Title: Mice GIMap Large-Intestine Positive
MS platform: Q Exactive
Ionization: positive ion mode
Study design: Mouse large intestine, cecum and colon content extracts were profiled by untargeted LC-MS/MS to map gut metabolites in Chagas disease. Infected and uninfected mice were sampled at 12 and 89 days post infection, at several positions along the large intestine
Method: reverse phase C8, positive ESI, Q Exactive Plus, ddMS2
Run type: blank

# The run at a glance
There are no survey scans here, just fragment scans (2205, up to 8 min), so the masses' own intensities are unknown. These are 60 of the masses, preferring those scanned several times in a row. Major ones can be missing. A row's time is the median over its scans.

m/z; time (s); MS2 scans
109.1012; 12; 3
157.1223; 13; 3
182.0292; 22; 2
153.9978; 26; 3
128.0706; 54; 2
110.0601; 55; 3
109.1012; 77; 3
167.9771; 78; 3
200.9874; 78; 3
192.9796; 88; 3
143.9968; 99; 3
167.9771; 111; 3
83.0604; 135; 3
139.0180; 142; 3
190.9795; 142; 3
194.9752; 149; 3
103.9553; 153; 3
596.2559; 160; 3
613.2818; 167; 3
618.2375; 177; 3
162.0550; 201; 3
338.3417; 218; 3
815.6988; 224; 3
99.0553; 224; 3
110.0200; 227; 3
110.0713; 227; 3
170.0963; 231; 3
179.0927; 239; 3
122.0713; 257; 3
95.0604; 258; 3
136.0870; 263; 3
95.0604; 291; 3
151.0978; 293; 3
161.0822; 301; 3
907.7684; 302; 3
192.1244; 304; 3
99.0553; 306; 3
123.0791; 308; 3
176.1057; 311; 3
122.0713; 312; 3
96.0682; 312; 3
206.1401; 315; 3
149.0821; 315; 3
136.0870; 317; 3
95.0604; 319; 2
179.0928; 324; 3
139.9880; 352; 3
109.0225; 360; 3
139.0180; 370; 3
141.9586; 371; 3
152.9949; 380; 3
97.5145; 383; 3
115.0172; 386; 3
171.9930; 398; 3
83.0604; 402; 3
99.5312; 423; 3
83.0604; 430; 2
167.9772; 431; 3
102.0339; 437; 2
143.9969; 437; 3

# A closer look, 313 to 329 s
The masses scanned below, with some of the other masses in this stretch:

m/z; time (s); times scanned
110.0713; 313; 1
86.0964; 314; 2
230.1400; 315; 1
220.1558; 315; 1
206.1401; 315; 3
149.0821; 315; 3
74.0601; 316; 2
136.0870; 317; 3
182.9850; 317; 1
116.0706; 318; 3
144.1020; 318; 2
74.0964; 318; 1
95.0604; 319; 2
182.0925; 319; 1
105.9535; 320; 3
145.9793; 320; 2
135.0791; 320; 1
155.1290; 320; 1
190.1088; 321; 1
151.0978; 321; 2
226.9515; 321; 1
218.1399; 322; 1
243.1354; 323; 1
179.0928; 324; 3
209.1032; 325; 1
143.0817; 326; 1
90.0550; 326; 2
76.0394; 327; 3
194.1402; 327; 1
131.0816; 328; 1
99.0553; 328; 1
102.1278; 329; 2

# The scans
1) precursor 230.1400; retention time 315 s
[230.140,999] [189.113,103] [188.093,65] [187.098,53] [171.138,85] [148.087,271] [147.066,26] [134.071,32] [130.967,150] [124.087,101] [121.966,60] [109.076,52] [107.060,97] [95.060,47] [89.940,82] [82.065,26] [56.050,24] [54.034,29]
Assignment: Ion formula probably C12H16N5+.
Peaks:
m/z 54.034 C3H4N+ (C9H12N4 lost)
m/z 56.050 C3H6N+ (C9H10N4 lost)
m/z 82.065 C5H8N+ (C7H8N4 lost)
m/z 95.060 C5H7N2+ (C7H9N3 lost)
m/z 107.060 C6H7N2+ (C6H9N3 lost)
m/z 109.076 C6H9N2+ (C6H7N3 lost)
m/z 124.087 C6H10N3+ (C6H6N2 lost)
m/z 134.071 C7H8N3+ (C5H8N2 lost)
m/z 147.066 C7H7N4+ (C5H9N lost)
m/z 148.087 C8H10N3+ (C4H6N2 lost)
m/z 187.098 C10H11N4+ (C2H5N lost)
m/z 188.093 C9H10N5+ (C3H6 lost)
m/z 189.113 C10H13N4+ (C2H3N lost)
m/z 230.140 precursor

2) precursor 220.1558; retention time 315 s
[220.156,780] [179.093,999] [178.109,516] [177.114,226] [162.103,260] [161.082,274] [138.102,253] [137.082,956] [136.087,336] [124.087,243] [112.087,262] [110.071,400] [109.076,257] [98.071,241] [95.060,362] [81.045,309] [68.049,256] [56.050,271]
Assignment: Ion formula probably C11H18N5+.
Peaks:
m/z 56.050 C3H6N+ (C8H12N4 lost)
m/z 68.049 C4H6N+ (C7H12N4 lost)
m/z 81.045 C4H5N2+ (C7H13N3 lost)
m/z 95.060 C5H7N2+ (C6H11N3 lost)
m/z 98.071 C4H8N3+ (C7H10N2 lost)
m/z 109.076 C6H9N2+ (C5H9N3 lost)
m/z 110.071 C5H8N3+ (C6H10N2 lost)
m/z 112.087 C5H10N3+ (C6H8N2 lost)
m/z 124.087 C6H10N3+ (C5H8N2 lost)
m/z 136.087 C7H10N3+ (C4H8N2 lost)
m/z 137.082 C6H9N4+ (C5H9N lost)
m/z 138.102 C7H12N3+ (C4H6N2 lost)
m/z 161.082 C8H9N4+ (C3H9N lost)
m/z 162.103 C9H12N3+ (C2H6N2 lost)
m/z 178.109 C8H12N5+ (C3H6 lost)
m/z 220.156 precursor

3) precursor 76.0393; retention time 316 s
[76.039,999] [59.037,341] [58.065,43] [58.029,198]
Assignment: Ion C2H6NO2+, likely [M+H]+ of C2H5NO2; structure open.
Chance of each structure for C2H5NO2 [M+H]+:
aci-nitroethane, CC=[N+]([O-])O: 22%
Acetohydroxamic acid, CC(=O)NO: 11%
N-hydroxy-N-methylformamide, CN(O)C=O: 4%
N-methoxymethanimine oxide, C=[N+]([O-])OC: 3%
something else: 60%
Peaks:
m/z 58.029 C2H4NO+ (H2O lost)
m/z 76.039 precursor

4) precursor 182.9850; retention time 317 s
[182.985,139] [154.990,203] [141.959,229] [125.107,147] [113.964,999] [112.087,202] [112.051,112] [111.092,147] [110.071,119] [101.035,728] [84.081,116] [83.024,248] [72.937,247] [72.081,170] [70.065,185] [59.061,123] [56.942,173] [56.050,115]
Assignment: Likely iron adduct ion: FeC5H7N2O2+.

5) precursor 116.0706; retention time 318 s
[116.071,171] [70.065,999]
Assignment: Likely Proline, O=C(O)C1CCCN1 (C5H9NO2, [M+H]+).
Chance of each structure for C5H9NO2 [M+H]+:
Proline, O=C(O)C1CCCN1: 81%
something else: 19%
Peaks:
m/z 70.065 C4H8N+ pyrrolinium (proline/pyrrolidine immonium)
m/z 116.071 precursor

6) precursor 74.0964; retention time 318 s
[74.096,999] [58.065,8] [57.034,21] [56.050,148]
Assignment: Ion formula probably C4H12N+.

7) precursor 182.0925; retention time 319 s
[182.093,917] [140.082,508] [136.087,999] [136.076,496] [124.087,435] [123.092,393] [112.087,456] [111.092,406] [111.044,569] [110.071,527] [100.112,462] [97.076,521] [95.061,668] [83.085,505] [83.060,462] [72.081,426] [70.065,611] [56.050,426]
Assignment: Ion formula probably C8H12N3O2+.
Peaks:
m/z 56.050 C3H6N+ (C5H6N2O2 lost)
m/z 70.065 C4H8N+ (C4H4N2O2 lost)
m/z 72.081 C4H10N+ (C4H2N2O2 lost)
m/z 83.060 C4H7N2+ (C4H5NO2 lost)
m/z 83.085 C6H11+ (C2HN3O2 lost)
m/z 95.061 C5H7N2+ (C3H5NO2 lost)
m/z 97.076 C5H9N2+ (C3H3NO2 lost)
m/z 110.071 C5H8N3+ (C3H4O2 lost)
m/z 111.044 C6H7O2+ (C2H5N3 lost)
m/z 111.092 C6H11N2+ (C2HNO2 lost)
m/z 112.087 C5H10N3+ (C3H2O2 lost)
m/z 123.092 C7H11N2+ (CHNO2 lost)
m/z 124.087 C6H10N3+ (C2H2O2 lost)
m/z 136.087 C7H10N3+ (CH2O2 lost)
m/z 140.082 C6H10N3O+ (C2H2O lost)
m/z 182.093 precursor

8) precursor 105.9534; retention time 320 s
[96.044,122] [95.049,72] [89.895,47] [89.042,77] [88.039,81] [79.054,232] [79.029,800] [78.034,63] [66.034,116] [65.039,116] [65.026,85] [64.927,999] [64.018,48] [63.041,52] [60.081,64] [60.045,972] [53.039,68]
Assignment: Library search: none. Formula: undetermined.

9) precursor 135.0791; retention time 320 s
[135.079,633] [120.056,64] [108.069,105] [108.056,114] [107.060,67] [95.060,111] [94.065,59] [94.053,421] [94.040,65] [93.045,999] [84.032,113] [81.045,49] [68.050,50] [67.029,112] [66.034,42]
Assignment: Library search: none. Formula: undetermined. Neutral losses: HCN to 108.069. By mass alone: 120.056 C6H6N3+, 108.056 C5H6N3+, 107.060 C6H7N2+, 95.060 C5H7N2+, 94.065 C6H8N+, 94.040 C4H4N3+, 93.045 C5H5N2+, 67.029 C3H3N2+.

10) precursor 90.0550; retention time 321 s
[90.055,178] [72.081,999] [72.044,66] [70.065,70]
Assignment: Ion formula C3H8NO2+; adduct and structure open. Much of the strong signal is not assigned to this ion.

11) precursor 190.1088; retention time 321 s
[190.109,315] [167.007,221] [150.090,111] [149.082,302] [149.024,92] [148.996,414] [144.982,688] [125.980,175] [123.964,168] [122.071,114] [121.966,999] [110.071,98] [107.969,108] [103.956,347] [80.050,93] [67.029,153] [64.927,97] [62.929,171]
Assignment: Ion formula C9H12N5+; adduct and structure open. This scan alone may not settle the call. Much of the strong signal is not assigned to this ion.

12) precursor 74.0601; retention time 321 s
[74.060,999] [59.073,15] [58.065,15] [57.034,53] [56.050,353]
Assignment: [M+H]+ of C3H7NO; best candidate, uncertain: Aminoacetone, CC(=O)CN.
Chance of each structure for C3H7NO [M+H]+:
Aminoacetone, CC(=O)CN: 52%
something else: 48%
Peaks:
m/z 56.050 C3H6N+ (H2O lost)
m/z 57.034 C3H5O+ (NH3 lost)
m/z 74.060 precursor

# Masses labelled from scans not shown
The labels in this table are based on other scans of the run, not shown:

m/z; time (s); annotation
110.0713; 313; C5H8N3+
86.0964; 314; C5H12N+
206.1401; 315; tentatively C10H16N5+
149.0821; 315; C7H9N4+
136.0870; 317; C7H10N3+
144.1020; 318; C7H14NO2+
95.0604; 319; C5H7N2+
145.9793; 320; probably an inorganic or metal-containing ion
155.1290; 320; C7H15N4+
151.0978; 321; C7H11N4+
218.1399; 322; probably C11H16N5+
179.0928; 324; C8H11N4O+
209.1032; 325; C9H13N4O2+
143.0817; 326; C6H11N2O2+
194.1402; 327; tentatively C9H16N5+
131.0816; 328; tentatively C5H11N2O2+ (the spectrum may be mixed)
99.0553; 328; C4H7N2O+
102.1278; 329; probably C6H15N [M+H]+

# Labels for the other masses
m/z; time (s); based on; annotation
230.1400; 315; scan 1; tentatively C12H16N5+
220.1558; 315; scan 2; tentatively C11H18N5+
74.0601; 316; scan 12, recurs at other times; tentatively Aminoacetone, C3H7NO [M+H]+ (perhaps background, or a peak's tail)
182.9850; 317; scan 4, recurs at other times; probably an iron adduct ion (perhaps background, or a peak's tail)
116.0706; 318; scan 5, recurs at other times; likely Proline, C5H9NO2 [M+H]+ (perhaps background, or a peak's tail)
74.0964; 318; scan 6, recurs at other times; tentatively C4H12N+ (perhaps background, or a peak's tail)
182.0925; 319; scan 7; tentatively C8H12N3O2+
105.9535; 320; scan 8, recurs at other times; unknown (perhaps background, or a peak's tail)
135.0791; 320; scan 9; unknown
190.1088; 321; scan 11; probably C9H12N5+ (the spectrum may be mixed)
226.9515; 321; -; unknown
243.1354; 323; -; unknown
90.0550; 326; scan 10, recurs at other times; probably C3H8NO2+ (the spectrum may be mixed) (perhaps background, or a peak's tail)
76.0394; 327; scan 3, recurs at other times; probably C2H5NO2 [M+H]+ (perhaps background, or a peak's tail)